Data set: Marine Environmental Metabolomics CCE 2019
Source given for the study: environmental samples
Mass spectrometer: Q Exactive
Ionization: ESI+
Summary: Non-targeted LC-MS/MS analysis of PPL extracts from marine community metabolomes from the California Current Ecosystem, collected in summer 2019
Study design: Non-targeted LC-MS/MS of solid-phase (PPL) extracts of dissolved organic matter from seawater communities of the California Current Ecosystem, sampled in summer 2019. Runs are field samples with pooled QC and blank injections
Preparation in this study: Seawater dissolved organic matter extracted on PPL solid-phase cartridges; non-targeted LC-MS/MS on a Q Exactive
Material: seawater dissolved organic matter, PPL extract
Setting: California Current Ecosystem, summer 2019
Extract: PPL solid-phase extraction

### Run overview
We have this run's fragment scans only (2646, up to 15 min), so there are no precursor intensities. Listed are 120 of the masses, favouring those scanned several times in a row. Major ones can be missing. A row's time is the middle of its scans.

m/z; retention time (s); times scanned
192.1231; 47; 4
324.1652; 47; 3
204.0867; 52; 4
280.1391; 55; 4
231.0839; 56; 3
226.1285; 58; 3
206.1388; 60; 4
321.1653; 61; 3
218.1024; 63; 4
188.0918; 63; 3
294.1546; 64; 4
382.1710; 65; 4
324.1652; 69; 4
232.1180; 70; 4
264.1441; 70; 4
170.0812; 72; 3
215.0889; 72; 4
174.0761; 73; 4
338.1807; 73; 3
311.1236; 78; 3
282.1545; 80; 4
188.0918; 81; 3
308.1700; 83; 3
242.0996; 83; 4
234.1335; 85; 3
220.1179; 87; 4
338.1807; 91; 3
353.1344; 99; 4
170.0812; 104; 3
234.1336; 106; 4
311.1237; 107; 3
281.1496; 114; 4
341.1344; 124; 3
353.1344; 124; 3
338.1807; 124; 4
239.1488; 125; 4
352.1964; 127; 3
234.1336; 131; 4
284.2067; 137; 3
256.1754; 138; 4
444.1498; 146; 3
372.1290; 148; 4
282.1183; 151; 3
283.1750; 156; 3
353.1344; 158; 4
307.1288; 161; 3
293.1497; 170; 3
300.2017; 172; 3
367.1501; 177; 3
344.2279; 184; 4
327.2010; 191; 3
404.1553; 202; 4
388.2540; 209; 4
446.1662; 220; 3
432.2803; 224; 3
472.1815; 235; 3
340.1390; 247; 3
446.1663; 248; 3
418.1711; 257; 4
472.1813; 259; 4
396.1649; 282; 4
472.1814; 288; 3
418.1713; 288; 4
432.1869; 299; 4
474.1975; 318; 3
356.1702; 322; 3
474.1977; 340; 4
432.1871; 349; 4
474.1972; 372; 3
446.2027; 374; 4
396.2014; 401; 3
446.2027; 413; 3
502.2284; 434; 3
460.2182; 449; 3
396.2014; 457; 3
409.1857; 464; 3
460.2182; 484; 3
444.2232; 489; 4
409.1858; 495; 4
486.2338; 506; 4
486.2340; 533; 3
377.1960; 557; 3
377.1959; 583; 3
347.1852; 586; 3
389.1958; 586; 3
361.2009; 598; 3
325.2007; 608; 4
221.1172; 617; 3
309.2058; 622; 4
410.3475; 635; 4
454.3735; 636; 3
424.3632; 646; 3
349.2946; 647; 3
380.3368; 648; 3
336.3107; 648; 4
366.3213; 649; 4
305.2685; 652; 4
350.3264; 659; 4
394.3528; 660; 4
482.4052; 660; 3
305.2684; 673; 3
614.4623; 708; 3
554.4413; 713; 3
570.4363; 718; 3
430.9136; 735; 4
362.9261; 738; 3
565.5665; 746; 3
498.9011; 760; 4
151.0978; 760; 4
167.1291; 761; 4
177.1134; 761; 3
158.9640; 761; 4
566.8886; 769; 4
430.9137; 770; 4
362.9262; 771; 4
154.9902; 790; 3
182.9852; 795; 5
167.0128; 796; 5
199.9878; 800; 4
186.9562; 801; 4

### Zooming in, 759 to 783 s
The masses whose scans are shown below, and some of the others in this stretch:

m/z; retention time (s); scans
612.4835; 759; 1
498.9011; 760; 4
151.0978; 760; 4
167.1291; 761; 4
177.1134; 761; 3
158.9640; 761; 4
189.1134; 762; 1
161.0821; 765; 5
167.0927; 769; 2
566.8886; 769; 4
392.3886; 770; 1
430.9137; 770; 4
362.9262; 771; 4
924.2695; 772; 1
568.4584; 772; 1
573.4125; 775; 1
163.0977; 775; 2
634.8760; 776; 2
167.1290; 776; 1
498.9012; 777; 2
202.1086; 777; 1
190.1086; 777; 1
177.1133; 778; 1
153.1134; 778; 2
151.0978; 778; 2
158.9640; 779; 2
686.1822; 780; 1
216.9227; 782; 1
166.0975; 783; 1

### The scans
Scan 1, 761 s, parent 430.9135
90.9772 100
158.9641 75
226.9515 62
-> Likely salt cluster ion. Confidence 0.84.

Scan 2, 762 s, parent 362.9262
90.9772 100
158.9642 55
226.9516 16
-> Likely salt cluster ion. Confidence 0.94.

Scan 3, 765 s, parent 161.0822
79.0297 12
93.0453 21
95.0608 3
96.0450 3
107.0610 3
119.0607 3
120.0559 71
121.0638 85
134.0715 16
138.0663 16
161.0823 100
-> The ion is C8H9N4+. Confidence 1.00.
Fragment ions: 79.0297 C4H3N2+; 93.0453 C5H5N2+; 95.0608 C5H7N2+; 107.0610 C6H7N2+; 120.0559 C6H6N3+; 121.0638 C6H7N3+•; 134.0715 C7H8N3+; 161.0823 C8H9N4+ (precursor)

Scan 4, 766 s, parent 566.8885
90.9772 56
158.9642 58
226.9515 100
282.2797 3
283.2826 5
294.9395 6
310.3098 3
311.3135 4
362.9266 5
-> Likely salt cluster ion. Confidence 0.80.

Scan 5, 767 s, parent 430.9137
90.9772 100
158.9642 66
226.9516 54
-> Likely salt cluster ion. Confidence 0.84.

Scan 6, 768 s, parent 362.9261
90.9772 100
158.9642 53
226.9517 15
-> Likely salt cluster ion. Confidence 0.94.

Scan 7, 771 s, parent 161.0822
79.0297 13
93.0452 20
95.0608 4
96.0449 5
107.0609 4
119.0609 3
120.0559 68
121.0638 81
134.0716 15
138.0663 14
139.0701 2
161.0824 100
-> The ion is C8H9N4+. Confidence 1.00.
Fragment ions: 79.0297 C4H3N2+; 93.0452 C5H5N2+; 95.0608 C5H7N2+; 107.0609 C6H7N2+; 119.0609 C7H7N2+; 120.0559 C6H6N3+; 121.0638 C6H7N3+•; 134.0716 C7H8N3+; 161.0824 C8H9N4+ (precursor)

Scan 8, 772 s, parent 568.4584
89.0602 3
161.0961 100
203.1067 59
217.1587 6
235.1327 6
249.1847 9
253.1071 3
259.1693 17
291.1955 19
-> Best ion formula, uncertain: C33H62NO6+. Confidence 0.51.
Fragment ions: 161.0961 C11H13O+; 203.1067 C13H15O2+; 217.1587 C15H21O+; 235.1327 C14H19O3+; 249.1847 C16H25O2+; 259.1693 C17H23O2+; 291.1955 C18H27O3+

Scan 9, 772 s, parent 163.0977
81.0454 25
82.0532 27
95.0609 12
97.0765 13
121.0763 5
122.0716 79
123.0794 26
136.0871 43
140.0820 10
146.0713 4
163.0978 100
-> The ion is C8H11N4+. Confidence 1.00.
Fragment ions: 81.0454 C4H5N2+; 95.0609 C5H7N2+; 97.0765 C5H9N2+; 121.0763 C7H9N2+; 122.0716 C6H8N3+; 123.0794 C6H9N3+•; 136.0871 C7H10N3+; 146.0713 C8H8N3+; 163.0978 C8H11N4+ (precursor)

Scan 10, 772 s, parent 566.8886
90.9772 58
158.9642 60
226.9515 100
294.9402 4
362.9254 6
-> Likely salt cluster ion. Confidence 0.80.

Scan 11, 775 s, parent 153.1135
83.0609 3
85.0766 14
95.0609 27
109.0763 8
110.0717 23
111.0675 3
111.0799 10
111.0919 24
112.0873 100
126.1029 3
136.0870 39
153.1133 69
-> The ion is C7H13N4+. Confidence 1.00.
Fragment ions: 85.0766 C4H9N2+; 95.0609 C5H7N2+; 109.0763 C6H9N2+; 110.0717 C5H8N3+; 111.0919 C6H11N2+; 112.0873 C5H10N3+; 136.0870 C7H10N3+; 153.1133 C7H13N4+ (precursor)

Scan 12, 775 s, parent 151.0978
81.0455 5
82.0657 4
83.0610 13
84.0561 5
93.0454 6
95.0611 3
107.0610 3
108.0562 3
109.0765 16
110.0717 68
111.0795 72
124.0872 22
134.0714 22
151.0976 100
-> The ion is C7H11N4+. Confidence 0.99.
Fragment ions: 81.0455 C4H5N2+; 82.0657 C5H8N+; 83.0610 C4H7N2+; 84.0561 C3H6N3+; 93.0454 C5H5N2+; 95.0611 C5H7N2+; 108.0562 C5H6N3+; 109.0765 C6H9N2+; 110.0717 C5H8N3+; 124.0872 C6H10N3+; 134.0714 C7H8N3+; 151.0976 C7H11N4+ (precursor)

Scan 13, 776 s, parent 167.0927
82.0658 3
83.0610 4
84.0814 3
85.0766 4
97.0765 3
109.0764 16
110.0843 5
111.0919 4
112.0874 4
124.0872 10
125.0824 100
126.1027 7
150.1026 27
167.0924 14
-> C7H11N4O+; most likely C7H10N4O as [M+H]+. No structure assigned. Confidence 0.93. Class: Organonitrogen compounds.
Fragment ions: 109.0764 C6H9N2+; 111.0919 C6H11N2+; 112.0874 C5H10N3+; 124.0872 C6H10N3+; 125.0824 C5H9N4+; 167.0924 C7H11N4O+ (precursor)
Candidates for C7H10N4O [M+H]+, with the chance of each: CC(=O)Nc1nc(C)nc(C)n1 (in silico) (0.06); CC(=O)Nc1nnc(C)c(C)n1 (in silico) (0.05); N-[6-(methylamino)pyrimidin-4-yl]acetamide, CNc1cc(NC(C)=O)ncn1 (0.04); none of these (0.85)

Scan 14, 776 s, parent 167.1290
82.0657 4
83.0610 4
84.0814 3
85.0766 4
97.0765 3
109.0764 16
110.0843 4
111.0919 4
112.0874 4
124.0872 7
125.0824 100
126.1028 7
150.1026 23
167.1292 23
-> C8H15N4+; most likely C8H14N4 as [M+H]+. No structure assigned. Confidence 0.89.
Fragment ions: 83.0610 C4H7N2+; 85.0766 C4H9N2+; 109.0764 C6H9N2+; 111.0919 C6H11N2+; 124.0872 C6H10N3+; 125.0824 C5H9N4+; 126.1028 C6H12N3+; 150.1026 C8H12N3+; 167.1292 C8H15N4+ (precursor)

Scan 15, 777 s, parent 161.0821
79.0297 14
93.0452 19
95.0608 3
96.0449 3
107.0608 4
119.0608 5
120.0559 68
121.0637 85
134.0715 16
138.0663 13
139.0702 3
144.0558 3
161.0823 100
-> The ion is C8H9N4+. Confidence 1.00.
Fragment ions: 79.0297 C4H3N2+; 93.0452 C5H5N2+; 107.0608 C6H7N2+; 119.0608 C7H7N2+; 120.0559 C6H6N3+; 121.0637 C6H7N3+•; 134.0715 C7H8N3+; 161.0823 C8H9N4+ (precursor)

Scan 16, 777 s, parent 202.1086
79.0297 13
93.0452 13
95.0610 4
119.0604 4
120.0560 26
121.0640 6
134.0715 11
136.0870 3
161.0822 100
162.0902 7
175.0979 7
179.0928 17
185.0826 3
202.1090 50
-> The ion is C10H12N5+. Confidence 0.99.
Fragment ions: 79.0297 C4H3N2+; 93.0452 C5H5N2+; 120.0560 C6H6N3+; 134.0715 C7H8N3+; 161.0822 C8H9N4+; 175.0979 C9H11N4+; 202.1090 C10H12N5+ (precursor)

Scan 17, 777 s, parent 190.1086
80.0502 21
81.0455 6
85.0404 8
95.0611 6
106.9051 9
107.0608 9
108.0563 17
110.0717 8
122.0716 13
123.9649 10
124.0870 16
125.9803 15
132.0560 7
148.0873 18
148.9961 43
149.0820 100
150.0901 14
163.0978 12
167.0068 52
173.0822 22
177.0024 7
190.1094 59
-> The ion is C9H12N5+. Confidence 0.99.
Fragment ions: 80.0502 C5H6N+; 81.0455 C4H5N2+; 95.0611 C5H7N2+; 107.0608 C6H7N2+; 108.0563 C5H6N3+; 110.0717 C5H8N3+; 122.0716 C6H8N3+; 124.0870 C6H10N3+; 132.0560 C7H6N3+; 148.0873 C8H10N3+; 149.0820 C7H9N4+; 150.0901 C7H10N4+•; 163.0978 C8H11N4+; 173.0822 C9H9N4+; 190.1094 C9H12N5+ (precursor)

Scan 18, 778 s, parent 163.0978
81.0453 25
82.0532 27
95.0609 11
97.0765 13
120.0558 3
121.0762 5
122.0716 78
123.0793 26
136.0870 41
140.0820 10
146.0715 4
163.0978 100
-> The ion is C8H11N4+. Confidence 1.00.
Fragment ions: 81.0453 C4H5N2+; 95.0609 C5H7N2+; 97.0765 C5H9N2+; 121.0762 C7H9N2+; 122.0716 C6H8N3+; 123.0793 C6H9N3+•; 136.0870 C7H10N3+; 146.0715 C8H8N3+; 163.0978 C8H11N4+ (precursor)

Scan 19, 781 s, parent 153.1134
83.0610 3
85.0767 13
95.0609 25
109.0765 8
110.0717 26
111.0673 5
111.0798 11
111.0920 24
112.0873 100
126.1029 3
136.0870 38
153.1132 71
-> The ion is C7H13N4+. Confidence 1.00.
Fragment ions: 85.0767 C4H9N2+; 95.0609 C5H7N2+; 109.0765 C6H9N2+; 110.0717 C5H8N3+; 111.0673 C4H7N4+; 111.0920 C6H11N2+; 112.0873 C5H10N3+; 136.0870 C7H10N3+; 153.1132 C7H13N4+ (precursor)

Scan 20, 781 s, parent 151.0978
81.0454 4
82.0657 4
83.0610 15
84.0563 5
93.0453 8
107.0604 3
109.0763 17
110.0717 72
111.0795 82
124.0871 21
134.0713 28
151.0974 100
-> The ion is C7H11N4+. Confidence 0.99.
Fragment ions: 81.0454 C4H5N2+; 82.0657 C5H8N+; 83.0610 C4H7N2+; 84.0563 C3H6N3+; 93.0453 C5H5N2+; 107.0604 C6H7N2+; 109.0763 C6H9N2+; 110.0717 C5H8N3+; 124.0871 C6H10N3+; 134.0713 C7H8N3+; 151.0974 C7H11N4+ (precursor)

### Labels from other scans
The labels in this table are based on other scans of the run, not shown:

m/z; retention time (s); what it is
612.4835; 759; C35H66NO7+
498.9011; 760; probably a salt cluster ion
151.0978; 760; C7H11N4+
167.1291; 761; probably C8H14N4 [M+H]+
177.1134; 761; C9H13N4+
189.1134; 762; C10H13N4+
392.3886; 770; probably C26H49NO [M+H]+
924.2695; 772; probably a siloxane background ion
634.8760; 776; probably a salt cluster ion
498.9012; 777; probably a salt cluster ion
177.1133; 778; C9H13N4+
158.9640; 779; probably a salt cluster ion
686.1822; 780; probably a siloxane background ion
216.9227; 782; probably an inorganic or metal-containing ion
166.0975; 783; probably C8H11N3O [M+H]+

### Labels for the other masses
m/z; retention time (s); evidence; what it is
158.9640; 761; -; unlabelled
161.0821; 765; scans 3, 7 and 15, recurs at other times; C8H9N4+ (perhaps background, or a peak's tail)
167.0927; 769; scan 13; probably C7H10N4O [M+H]+
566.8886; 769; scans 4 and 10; probably a salt cluster ion
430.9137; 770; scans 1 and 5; probably a salt cluster ion
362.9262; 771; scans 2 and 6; probably a salt cluster ion
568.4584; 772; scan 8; tentatively C33H62NO6+
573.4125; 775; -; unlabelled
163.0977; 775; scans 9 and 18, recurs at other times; C8H11N4+ (perhaps background, or a peak's tail)
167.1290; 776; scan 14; probably C8H14N4 [M+H]+
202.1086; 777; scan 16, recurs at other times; C10H12N5+ (perhaps background, or a peak's tail)
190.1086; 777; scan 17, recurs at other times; C9H12N5+ (perhaps background, or a peak's tail)
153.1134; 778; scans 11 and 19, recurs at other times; C7H13N4+ (perhaps background, or a peak's tail)
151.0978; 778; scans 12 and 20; C7H11N4+